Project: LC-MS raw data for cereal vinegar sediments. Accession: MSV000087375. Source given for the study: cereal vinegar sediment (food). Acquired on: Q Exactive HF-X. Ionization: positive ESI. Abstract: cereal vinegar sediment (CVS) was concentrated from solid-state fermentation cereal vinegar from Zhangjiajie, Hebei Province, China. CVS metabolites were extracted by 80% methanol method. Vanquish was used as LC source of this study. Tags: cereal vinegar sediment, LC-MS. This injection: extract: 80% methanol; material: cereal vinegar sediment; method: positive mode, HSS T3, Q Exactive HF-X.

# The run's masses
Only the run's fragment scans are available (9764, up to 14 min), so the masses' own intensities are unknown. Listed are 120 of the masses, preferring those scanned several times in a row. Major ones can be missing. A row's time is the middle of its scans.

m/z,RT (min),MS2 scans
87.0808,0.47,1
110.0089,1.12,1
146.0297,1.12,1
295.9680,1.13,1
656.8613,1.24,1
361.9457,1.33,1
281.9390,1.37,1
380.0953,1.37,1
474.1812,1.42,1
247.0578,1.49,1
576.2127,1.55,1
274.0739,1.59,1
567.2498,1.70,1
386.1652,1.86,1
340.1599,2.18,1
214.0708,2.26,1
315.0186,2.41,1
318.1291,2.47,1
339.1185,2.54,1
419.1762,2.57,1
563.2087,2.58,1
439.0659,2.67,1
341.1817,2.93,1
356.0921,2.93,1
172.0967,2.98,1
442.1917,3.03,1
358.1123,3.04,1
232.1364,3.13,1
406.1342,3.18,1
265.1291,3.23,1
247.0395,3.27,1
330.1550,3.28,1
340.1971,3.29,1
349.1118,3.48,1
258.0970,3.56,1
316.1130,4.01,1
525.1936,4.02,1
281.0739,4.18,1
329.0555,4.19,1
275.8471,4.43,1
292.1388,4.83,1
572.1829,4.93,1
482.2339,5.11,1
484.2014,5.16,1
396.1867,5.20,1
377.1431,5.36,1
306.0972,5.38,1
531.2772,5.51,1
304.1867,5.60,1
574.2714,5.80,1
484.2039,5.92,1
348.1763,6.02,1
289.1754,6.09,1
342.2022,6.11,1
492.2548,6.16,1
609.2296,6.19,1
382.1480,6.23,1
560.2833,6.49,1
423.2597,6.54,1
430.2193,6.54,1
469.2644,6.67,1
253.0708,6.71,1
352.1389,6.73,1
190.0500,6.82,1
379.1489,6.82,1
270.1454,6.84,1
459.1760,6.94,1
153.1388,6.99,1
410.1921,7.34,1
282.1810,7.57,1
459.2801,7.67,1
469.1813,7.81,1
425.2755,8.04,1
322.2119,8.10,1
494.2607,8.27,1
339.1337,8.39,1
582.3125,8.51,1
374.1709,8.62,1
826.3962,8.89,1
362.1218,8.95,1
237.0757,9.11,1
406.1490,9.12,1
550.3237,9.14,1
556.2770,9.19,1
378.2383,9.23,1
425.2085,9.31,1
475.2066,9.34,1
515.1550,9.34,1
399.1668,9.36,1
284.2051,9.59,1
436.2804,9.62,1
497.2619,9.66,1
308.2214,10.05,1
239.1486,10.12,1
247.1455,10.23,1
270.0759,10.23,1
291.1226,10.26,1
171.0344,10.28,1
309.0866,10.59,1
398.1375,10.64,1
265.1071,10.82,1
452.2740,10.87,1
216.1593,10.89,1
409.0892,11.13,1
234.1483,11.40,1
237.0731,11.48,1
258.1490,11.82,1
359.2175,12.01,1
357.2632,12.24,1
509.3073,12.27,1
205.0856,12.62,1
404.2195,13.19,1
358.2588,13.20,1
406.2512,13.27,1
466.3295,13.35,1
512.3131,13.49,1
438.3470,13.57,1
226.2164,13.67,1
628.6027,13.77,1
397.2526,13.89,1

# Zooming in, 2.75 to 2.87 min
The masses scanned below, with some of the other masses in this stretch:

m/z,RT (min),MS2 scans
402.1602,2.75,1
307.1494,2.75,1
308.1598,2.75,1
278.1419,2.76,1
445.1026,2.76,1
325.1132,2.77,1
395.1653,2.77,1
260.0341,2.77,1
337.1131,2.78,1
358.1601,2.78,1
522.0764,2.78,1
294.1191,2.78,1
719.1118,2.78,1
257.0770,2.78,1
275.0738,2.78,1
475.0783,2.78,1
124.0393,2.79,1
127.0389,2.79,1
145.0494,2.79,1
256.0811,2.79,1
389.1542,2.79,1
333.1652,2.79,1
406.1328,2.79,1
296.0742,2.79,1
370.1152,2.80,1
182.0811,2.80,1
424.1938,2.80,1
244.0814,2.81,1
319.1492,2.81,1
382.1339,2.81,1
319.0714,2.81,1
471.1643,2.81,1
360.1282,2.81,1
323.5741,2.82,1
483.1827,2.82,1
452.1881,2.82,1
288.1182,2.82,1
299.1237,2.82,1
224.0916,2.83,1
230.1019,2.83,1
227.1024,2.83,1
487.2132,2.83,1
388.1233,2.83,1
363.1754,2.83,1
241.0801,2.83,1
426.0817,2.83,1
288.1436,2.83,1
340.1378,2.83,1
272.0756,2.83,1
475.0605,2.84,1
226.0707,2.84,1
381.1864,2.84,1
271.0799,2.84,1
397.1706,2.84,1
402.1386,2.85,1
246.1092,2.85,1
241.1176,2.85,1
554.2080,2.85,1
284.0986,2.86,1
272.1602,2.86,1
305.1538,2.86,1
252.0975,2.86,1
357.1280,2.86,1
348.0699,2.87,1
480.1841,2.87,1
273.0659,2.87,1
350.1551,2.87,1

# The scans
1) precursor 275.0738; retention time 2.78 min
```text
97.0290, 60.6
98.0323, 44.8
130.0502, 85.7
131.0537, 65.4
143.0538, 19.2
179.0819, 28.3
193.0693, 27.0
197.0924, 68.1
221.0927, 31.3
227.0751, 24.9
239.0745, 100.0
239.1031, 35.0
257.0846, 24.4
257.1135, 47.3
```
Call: Low-mass fragments fit 130.0502 C5H8NO3+, 97.0290 C5H5O2+. No confident formula. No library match.

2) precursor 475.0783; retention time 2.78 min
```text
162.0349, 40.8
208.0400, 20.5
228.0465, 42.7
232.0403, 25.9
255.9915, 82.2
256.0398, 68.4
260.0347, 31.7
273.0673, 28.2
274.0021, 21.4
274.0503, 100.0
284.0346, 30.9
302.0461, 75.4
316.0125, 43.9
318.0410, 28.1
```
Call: Reads as iron adduct ion (FeC17H25NO11+). Estimated probability 0.61.

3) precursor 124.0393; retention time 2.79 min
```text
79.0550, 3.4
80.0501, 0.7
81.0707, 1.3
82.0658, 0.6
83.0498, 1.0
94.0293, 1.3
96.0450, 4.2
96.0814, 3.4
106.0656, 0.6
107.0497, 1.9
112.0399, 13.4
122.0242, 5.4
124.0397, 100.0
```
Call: C6H6NO2+; most likely C6H5NO2 as [M+H]+. No structure assigned. A better scan would help confirm this. Estimated probability 0.74.
Peaks:
124.0397: C6H6NO2+ (precursor)
96.0450: C5H6NO+ loss of CO
94.0293: C5H4NO+ loss of CH2O
80.0501: C5H6N+ loss of CO2

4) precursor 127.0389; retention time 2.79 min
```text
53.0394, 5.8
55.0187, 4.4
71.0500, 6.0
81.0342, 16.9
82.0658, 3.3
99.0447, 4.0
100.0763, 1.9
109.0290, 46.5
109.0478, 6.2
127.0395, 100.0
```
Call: Composition C6H7O3+; not identified further. Estimated probability 1.00.
Peaks:
127.0395: C6H7O3+ (precursor)
109.0290: C6H5O2+ loss of H2O
99.0447: C5H7O2+ loss of CO
81.0342: C5H5O+ loss of CH2O2
71.0500: C4H7O+ loss of C2O2
55.0187: C3H3O+ loss of C3H4O2
53.0394: C4H5+ loss of C2H2O3

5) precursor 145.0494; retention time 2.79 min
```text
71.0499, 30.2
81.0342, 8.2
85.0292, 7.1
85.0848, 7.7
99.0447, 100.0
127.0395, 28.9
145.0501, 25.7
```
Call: Composition C6H9O4+; not identified further. Estimated probability 1.00.
Peaks:
145.0501: C6H9O4+ (precursor)
127.0395: C6H7O3+ loss of H2O
99.0447: C5H7O2+ loss of CH2O2
85.0292: C4H5O2+ loss of C2H4O2
81.0342: C5H5O+ loss of CH2O2 + H2O
71.0499: C4H7O+ loss of C2H2O3

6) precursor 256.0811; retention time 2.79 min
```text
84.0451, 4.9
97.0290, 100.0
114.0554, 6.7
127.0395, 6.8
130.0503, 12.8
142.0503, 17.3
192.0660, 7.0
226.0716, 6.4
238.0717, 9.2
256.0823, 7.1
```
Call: Composition C11H14NO6+; not identified further. Estimated probability 0.99. Class: Carboxylic acids and derivatives.
Peaks:
256.0823: C11H14NO6+ (precursor)
238.0717: C11H12NO5+ loss of H2O
226.0716: C10H12NO5+ loss of CH2O
192.0660: C10H10NO3+ loss of CH2O2 + H2O
142.0503: C6H8NO3+
130.0503: C5H8NO3+
127.0395: C6H7O3+
114.0554: C5H8NO2+
97.0290: C5H5O2+
84.0451: C4H6NO+

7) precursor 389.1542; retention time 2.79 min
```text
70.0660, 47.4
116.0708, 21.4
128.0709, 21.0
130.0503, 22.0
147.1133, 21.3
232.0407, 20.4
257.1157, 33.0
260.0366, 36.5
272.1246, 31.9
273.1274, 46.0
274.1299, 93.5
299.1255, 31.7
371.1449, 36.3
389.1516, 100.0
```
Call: Mass differences fit H2O to 371.1449. Low-mass fragments fit 147.1133 C6H15N2O2+, 130.0503 C5H8NO3+, 128.0709 C6H10NO2+, 116.0708 C5H10NO2+, 70.0660 C4H8N+. Possible markers: 70.0660 (proline immonium). No confident formula. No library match.

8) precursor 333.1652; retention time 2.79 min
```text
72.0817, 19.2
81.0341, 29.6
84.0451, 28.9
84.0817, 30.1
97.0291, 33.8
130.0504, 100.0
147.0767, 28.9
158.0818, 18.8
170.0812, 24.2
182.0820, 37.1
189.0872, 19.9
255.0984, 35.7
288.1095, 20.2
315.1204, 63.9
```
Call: Mass differences fit C2H7N to 288.1095. Low-mass fragments fit 158.0818 C7H12NO3+, 147.0767 C5H11N2O3+, 130.0504 C5H8NO3+, 97.0291 C5H5O2+, 84.0817 C5H10N+, 84.0451 C4H6NO+, 81.0341 C5H5O+, 72.0817 C4H10N+. Possible markers: 84.0817 (lysine or pipecolate immonium), 84.0451 (glutamate or glutamine fragment). No confident formula. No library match.

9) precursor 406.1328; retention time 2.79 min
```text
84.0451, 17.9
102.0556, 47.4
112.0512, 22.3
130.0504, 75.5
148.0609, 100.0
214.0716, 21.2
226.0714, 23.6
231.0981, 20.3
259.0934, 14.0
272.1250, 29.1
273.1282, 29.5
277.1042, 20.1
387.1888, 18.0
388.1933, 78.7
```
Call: Mass differences fit C6H12O6 to 226.0714. Low-mass fragments fit 130.0504 C5H8NO3+, 112.0512 C4H6N3O+, 102.0556 C4H8NO2+, 84.0451 C4H6NO+. Possible markers: 84.0451 (glutamate or glutamine fragment). No confident formula. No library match.

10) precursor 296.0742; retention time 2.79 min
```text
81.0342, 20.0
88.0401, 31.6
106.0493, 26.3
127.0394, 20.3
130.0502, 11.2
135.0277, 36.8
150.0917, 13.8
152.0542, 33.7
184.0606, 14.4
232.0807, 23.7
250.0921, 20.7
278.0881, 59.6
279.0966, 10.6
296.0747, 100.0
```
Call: Low-mass fragments fit 130.0502 C5H8NO3+, 127.0394 C6H7O3+, 88.0401 C3H6NO2+, 81.0342 C5H5O+. No confident formula. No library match.

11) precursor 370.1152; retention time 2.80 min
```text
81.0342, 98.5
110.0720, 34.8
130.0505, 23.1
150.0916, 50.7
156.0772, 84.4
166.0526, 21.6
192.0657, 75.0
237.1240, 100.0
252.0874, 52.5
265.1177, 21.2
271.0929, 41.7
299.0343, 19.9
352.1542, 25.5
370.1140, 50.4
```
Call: Low-mass fragments fit 156.0772 C6H10N3O2+, 150.0916 C9H12NO+, 130.0505 C5H8NO3+, 110.0720 C5H8N3+, 81.0342 C5H5O+. Possible markers: 110.0720 (histidine immonium). No confident formula. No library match.

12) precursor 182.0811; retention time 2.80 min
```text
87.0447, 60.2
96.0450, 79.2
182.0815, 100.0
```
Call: Composition C9H12NO3+; not identified further. Estimated probability 1.00.
Peaks:
182.0815: C9H12NO3+ (precursor)
96.0450: C5H6NO+ loss of C4H6O2
87.0447: C4H7O2+ loss of C5H5NO

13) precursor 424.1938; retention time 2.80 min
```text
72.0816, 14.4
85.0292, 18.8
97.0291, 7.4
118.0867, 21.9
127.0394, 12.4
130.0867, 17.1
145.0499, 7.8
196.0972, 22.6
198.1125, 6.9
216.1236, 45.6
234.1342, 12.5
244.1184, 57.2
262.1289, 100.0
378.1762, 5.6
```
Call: Low-mass fragments fit 130.0867 C6H12NO2+, 127.0394 C6H7O3+, 118.0867 C5H12NO2+, 97.0291 C5H5O2+, 85.0292 C4H5O2+, 72.0816 C4H10N+. Candidate ion formulas, none certain: C19H31NNaO8+, score 0.23. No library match.

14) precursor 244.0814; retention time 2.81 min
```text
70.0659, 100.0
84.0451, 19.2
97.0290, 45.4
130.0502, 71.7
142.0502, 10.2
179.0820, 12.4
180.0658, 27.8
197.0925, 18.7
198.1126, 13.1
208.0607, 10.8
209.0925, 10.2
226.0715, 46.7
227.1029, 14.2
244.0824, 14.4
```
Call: C10H14NO6+; most likely C10H13NO6 as [M+H]+. No structure assigned. Estimated probability 0.97.
Peaks:
244.0824: C10H14NO6+ (precursor)
226.0715: C10H12NO5+ loss of H2O
208.0607: C10H10NO4+ loss of 2 H2O
180.0658: C9H10NO3+ loss of CH2O2 + H2O
142.0502: C6H8NO3+
130.0502: C5H8NO3+
97.0290: C5H5O2+
84.0451: C4H6NO+
70.0659: C4H8N+

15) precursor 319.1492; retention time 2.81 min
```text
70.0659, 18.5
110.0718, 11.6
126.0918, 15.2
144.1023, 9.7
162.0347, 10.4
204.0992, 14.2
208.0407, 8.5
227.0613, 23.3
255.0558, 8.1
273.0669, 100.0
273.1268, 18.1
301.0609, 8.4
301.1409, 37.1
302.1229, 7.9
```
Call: Mass differences fit H2O to 301.1409. Low-mass fragments fit 144.1023 C7H14NO2+, 126.0918 C7H12NO+, 110.0718 C5H8N3+, 70.0659 C4H8N+. Possible markers: 70.0659 (proline immonium). No confident formula. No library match.

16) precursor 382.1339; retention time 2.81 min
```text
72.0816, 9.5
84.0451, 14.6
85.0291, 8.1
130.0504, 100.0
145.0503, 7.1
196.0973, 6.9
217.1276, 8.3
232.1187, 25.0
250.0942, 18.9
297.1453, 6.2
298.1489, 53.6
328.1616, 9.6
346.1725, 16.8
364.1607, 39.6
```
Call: Mass differences fit C5H8O4 to 250.0942. Low-mass fragments fit 145.0503 C6H9O4+, 130.0504 C5H8NO3+, 85.0291 C4H5O2+, 84.0451 C4H6NO+, 72.0816 C4H10N+. No confident formula. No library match.

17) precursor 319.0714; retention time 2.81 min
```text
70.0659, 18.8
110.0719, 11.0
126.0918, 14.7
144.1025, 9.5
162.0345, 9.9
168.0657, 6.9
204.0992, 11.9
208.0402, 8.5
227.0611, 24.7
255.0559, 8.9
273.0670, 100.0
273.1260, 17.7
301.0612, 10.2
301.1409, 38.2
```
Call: Mass differences fit CH2O2 to 273.0670. Low-mass fragments fit 144.1025 C7H14NO2+, 126.0918 C7H12NO+, 110.0719 C5H8N3+, 70.0659 C4H8N+. Possible markers: 70.0659 (proline immonium). No confident formula. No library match.

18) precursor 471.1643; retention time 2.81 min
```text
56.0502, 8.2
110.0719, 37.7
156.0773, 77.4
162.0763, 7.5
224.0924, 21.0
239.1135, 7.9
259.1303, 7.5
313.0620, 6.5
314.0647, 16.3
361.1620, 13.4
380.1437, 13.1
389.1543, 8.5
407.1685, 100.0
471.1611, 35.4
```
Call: Low-mass fragments fit 156.0773 C6H10N3O2+, 110.0719 C5H8N3+, 56.0502 C3H6N+. Possible markers: 110.0719 (histidine immonium). No confident formula. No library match.

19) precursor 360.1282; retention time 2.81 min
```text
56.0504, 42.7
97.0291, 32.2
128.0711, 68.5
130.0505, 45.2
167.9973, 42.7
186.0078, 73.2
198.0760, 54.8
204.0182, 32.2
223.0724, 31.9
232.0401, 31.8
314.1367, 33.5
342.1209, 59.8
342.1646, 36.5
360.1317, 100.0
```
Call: Mass differences fit C6H10O5 to 198.0760. Low-mass fragments fit 130.0505 C5H8NO3+, 128.0711 C6H10NO2+, 97.0291 C5H5O2+. No confident formula. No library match.

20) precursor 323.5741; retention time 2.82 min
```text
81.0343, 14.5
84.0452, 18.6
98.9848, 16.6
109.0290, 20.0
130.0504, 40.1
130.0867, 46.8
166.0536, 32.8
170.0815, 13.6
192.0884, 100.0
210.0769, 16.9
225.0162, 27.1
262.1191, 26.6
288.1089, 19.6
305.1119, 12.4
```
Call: Low-mass fragments fit 109.0290 C6H5O2+, 84.0452 C4H6NO+, 81.0343 C5H5O+. Possible markers: 84.0452 (glutamate or glutamine fragment). No confident formula. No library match.

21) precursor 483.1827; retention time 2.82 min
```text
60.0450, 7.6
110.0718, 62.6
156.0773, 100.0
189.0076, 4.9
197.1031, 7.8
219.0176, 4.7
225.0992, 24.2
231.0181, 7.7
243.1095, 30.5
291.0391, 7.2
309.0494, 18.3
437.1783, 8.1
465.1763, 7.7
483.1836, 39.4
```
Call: C19H27N6O9+; most likely C19H26N6O9 as [M+H]+. No structure assigned. Estimated probability 0.95. Class: Polypeptides.
Peaks:
483.1836: C19H27N6O9+ (precursor)
465.1763: C19H25N6O8+ loss of H2O
309.0494: C13H11NO8+•
225.0992: C9H13N4O3+
197.1031: C7H17O6+
156.0773: C6H10N3O2+
110.0718: C5H8N3+
60.0450: C2H6NO+

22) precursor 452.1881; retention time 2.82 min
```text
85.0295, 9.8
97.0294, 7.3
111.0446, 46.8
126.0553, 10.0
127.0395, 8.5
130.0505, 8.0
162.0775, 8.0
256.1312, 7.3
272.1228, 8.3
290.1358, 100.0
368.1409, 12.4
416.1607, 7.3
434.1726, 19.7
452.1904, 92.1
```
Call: Mass differences fit C6H10O5 to 290.1358. Low-mass fragments fit 130.0505 C5H8NO3+, 127.0395 C6H7O3+, 126.0553 C6H8NO2+, 111.0446 C6H7O2+, 97.0294 C5H5O2+. No confident formula. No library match.

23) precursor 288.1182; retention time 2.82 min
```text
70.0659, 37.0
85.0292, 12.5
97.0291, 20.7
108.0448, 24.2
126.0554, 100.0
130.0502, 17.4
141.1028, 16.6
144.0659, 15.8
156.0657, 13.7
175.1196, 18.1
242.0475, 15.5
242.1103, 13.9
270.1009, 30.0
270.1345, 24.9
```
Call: Low-mass fragments fit 144.0659 C6H10NO3+, 141.1028 C7H13N2O+, 130.0502 C5H8NO3+, 126.0554 C6H8NO2+, 108.0448 C6H6NO+, 97.0291 C5H5O2+, 85.0292 C4H5O2+, 70.0659 C4H8N+. Possible markers: 70.0659 (proline immonium). No confident formula. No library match.

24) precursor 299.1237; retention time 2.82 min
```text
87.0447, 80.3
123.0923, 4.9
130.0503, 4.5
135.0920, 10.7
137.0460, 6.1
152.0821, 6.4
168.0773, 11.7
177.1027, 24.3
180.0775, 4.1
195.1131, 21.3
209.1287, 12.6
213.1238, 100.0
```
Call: Best ion formula, uncertain: C13H19N2O6+. Estimated probability 0.57.
Peaks:
213.1238: C10H17N2O3+ loss of C3H2O3
209.1287: C11H17N2O2+ loss of C2H2O4
195.1131: C10H15N2O2+
177.1027: C10H13N2O+
137.0460: C4H9O5+
135.0920: C8H11N2+
130.0503: C5H8NO3+
123.0923: C7H11N2+
87.0447: C4H7O2+

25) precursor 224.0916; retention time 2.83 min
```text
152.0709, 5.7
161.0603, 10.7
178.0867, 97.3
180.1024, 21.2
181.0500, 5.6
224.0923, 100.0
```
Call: Composition C11H14NO4+; not identified further. Estimated probability 1.00.
Peaks:
224.0923: C11H14NO4+ (precursor)
181.0500: C9H9O4+ loss of C2H5N
180.1024: C10H14NO2+ loss of CO2
178.0867: C10H12NO2+ loss of CH2O2
161.0603: C10H9O2+ loss of CH5NO2
152.0709: C8H10NO2+ loss of C3H4O2

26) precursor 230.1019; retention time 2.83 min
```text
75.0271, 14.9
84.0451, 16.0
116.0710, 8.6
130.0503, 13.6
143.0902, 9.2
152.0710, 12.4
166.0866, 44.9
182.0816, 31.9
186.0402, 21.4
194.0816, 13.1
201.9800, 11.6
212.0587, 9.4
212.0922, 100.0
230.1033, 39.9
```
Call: C10H16NO5+; most likely C10H15NO5 as [M+H]+. No structure assigned. Estimated probability 0.85.
Peaks:
230.1033: C10H16NO5+ (precursor)
212.0922: C10H14NO4+ loss of H2O
194.0816: C10H12NO3+ loss of 2 H2O
186.0402: C7H8NO5+ loss of C3H8
182.0816: C9H12NO3+ loss of CH4O2
166.0866: C9H12NO2+ loss of CH2O2 + H2O
152.0710: C8H10NO2+ loss of C2H6O3
130.0503: C5H8NO3+
116.0710: C5H10NO2+
84.0451: C4H6NO+

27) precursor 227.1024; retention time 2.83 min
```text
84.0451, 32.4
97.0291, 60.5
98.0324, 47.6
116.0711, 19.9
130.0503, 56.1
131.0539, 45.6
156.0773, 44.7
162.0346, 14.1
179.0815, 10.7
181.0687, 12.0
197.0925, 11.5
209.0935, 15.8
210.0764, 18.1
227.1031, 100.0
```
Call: C10H15N2O4+; most likely C10H14N2O4 as [M+H]+. No structure assigned. Estimated probability 0.86. Class: Carboxylic acids and derivatives.
Peaks:
227.1031: C10H15N2O4+ (precursor)
210.0764: C10H12NO4+ loss of NH3
209.0935: C10H13N2O3+ loss of H2O
197.0925: C9H13N2O3+ loss of CH2O
179.0815: C9H11N2O2+ loss of CH4O2
130.0503: C5H8NO3+ loss of C5H7NO
116.0711: C5H10NO2+
97.0291: C5H5O2+
84.0451: C4H6NO+

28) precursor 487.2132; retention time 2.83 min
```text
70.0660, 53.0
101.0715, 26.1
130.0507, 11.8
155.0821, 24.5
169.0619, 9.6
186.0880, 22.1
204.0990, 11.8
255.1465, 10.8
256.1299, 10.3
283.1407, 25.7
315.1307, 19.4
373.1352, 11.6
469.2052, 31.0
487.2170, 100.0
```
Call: Mass differences fit H2O to 469.2052. Low-mass fragments fit 169.0619 C7H9N2O3+, 155.0821 C7H11N2O2+, 130.0507 C5H8NO3+, 101.0715 C4H9N2O+, 70.0660 C4H8N+. Possible markers: 70.0660 (proline immonium). No confident formula. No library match.

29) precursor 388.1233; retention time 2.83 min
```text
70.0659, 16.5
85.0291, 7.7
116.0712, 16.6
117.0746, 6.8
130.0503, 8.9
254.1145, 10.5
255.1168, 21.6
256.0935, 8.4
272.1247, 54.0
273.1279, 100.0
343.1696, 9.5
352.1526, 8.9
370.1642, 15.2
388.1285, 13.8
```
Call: Low-mass fragments fit 130.0503 C5H8NO3+, 116.0712 C5H10NO2+, 85.0291 C4H5O2+, 70.0659 C4H8N+. Possible markers: 70.0659 (proline immonium). No confident formula. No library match.

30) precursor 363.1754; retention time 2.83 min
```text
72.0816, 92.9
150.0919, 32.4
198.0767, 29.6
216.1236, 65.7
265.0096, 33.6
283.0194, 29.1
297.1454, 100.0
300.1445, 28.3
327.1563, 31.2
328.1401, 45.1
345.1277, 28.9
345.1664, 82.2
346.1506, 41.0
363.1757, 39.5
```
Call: Best ion formula, uncertain: C15H27N2O8+. Another ion of the same compound would help confirm this. Estimated probability 0.90.
Peaks:
363.1757: C15H27N2O8+ (precursor)
346.1506: C15H24NO8+ loss of NH3
345.1664: C15H25N2O7+ loss of H2O
328.1401: C15H22NO7+ loss of H2O + NH3
327.1563: C15H23N2O6+ loss of 2 H2O
300.1445: C14H22NO6+ loss of CH5NO2
297.1454: C14H21N2O5+
216.1236: C10H18NO4+
198.0767: C9H12NO4+
150.0919: C9H12NO+
72.0816: C4H10N+

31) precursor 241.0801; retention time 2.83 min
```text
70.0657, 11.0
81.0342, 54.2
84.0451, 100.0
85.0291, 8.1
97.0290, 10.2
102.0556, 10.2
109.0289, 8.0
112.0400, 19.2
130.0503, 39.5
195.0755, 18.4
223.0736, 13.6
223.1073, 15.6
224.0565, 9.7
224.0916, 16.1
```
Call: Mass differences fit CH2O2 to 195.0755. Low-mass fragments fit 130.0503 C5H8NO3+, 112.0400 C5H6NO2+, 102.0556 C4H8NO2+, 97.0290 C5H5O2+, 85.0291 C4H5O2+, 84.0451 C4H6NO+, 81.0342 C5H5O+, 70.0657 C4H8N+. Possible markers: 84.0451 (glutamate or glutamine fragment). No confident formula. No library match.

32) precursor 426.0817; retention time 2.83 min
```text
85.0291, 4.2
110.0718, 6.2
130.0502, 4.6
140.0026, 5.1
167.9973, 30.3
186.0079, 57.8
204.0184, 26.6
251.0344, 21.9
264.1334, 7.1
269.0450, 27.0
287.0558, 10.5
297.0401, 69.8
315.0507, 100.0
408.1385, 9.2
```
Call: Mass differences fit C5H7NO3 to 297.0401. Low-mass fragments fit 110.0718 C5H8N3+. No confident formula. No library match.

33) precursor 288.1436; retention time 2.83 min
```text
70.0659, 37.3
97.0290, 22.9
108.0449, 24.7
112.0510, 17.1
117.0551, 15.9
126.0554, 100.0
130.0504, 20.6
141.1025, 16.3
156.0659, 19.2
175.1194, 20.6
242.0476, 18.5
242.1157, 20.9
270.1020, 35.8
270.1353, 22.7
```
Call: Best ion formula, uncertain: C13H22NO6+. Estimated probability 0.51.
Peaks:
270.1353: C13H20NO5+ loss of H2O
242.1157: C12H18O5+•
156.0659: C7H10NO3+
130.0504: C5H8NO3+
126.0554: C6H8NO2+
117.0551: C5H9O3+
108.0449: C6H6NO+
97.0290: C5H5O2+
70.0659: C4H8N+

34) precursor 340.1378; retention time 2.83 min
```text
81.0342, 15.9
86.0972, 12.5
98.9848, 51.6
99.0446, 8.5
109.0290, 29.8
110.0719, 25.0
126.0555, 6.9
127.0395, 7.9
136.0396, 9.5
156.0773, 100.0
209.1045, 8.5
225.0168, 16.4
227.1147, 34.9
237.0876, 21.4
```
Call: Low-mass fragments fit 156.0773 C6H10N3O2+, 127.0395 C6H7O3+, 126.0555 C6H8NO2+, 110.0719 C5H8N3+, 109.0290 C6H5O2+, 99.0446 C5H7O2+, 86.0972 C5H12N+, 81.0342 C5H5O+. Possible markers: 110.0719 (histidine immonium). No confident formula. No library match.

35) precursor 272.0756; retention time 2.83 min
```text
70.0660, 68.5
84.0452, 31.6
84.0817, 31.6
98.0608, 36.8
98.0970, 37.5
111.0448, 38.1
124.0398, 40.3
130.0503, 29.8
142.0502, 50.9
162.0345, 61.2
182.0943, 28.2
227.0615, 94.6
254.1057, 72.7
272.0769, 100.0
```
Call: Low-mass fragments fit 142.0502 C6H8NO3+, 130.0503 C5H8NO3+, 124.0398 C6H6NO2+, 111.0448 C6H7O2+, 98.0970 C6H12N+, 98.0608 C5H8NO+, 84.0817 C5H10N+, 84.0452 C4H6NO+, 70.0660 C4H8N+. Possible markers: 84.0817 (lysine or pipecolate immonium), 84.0452 (glutamate or glutamine fragment), 70.0660 (proline immonium). No confident formula. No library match.

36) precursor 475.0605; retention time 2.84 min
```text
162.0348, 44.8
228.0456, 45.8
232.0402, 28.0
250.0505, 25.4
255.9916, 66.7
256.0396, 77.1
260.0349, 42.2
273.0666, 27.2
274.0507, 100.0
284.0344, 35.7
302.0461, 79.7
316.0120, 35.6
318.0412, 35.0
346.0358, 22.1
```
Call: No confident formula. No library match.

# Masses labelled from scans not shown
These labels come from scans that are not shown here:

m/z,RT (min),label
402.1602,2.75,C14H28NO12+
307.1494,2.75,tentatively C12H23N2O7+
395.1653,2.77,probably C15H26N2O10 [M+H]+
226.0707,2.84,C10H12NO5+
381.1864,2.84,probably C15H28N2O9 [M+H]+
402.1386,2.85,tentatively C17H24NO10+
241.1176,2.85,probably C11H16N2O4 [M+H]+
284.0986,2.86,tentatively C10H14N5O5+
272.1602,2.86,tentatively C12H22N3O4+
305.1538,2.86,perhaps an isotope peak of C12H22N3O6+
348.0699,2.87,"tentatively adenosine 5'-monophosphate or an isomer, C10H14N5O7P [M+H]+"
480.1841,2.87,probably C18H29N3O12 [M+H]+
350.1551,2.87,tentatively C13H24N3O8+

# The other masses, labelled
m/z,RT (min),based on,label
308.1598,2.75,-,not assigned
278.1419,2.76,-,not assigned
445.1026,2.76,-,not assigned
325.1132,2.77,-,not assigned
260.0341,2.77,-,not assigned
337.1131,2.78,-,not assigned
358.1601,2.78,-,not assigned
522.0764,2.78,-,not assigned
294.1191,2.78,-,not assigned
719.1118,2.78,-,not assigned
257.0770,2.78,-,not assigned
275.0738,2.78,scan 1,not assigned
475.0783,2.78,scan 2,probably an iron adduct ion
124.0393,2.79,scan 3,probably C6H5NO2 [M+H]+
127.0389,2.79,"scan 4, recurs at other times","C6H7O3+ (perhaps background, or a peak's tail)"
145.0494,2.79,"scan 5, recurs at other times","C6H9O4+ (perhaps background, or a peak's tail)"
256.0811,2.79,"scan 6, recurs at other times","C11H14NO6+ (perhaps background, or a peak's tail)"
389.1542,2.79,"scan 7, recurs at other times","not assigned (perhaps background, or a peak's tail)"
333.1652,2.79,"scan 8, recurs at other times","not assigned (perhaps background, or a peak's tail)"
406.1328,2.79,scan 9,not assigned
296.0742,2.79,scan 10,not assigned
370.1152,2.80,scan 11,not assigned
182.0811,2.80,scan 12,C9H12NO3+
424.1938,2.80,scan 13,not assigned
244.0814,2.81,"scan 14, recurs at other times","probably C10H13NO6 [M+H]+ (perhaps background, or a peak's tail)"
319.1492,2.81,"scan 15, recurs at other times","not assigned (perhaps background, or a peak's tail)"
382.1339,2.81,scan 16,not assigned
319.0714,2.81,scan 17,not assigned
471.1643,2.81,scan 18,not assigned
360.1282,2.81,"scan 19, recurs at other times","not assigned (perhaps background, or a peak's tail)"
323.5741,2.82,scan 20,not assigned
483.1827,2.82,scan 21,probably C19H26N6O9 [M+H]+
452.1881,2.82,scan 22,not assigned
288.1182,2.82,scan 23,not assigned
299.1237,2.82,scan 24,tentatively C13H19N2O6+
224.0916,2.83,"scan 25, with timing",probably [M+H-NH3]+ of the molecule that gives 241.1176 (C11H16N2O4)
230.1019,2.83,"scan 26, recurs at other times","probably C10H15NO5 [M+H]+ (perhaps background, or a peak's tail)"
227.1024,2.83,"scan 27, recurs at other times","probably C10H14N2O4 [M+H]+ (perhaps background, or a peak's tail)"
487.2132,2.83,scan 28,not assigned
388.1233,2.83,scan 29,not assigned
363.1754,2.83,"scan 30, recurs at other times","tentatively C15H27N2O8+ (perhaps background, or a peak's tail)"
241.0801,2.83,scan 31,not assigned
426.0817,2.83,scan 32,not assigned
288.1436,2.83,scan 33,tentatively C13H22NO6+
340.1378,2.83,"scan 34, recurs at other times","not assigned (perhaps background, or a peak's tail)"
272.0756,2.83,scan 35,not assigned
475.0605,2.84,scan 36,not assigned
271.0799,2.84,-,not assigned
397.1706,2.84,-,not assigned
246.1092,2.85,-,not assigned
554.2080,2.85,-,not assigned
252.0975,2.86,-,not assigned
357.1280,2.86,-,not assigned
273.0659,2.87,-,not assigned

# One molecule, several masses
- At 2.85 min, 2 masses probably come from one molecule, C11H16N2O4: 241.1176 [M+H]+ and 224.0916 [M+H-NH3]+.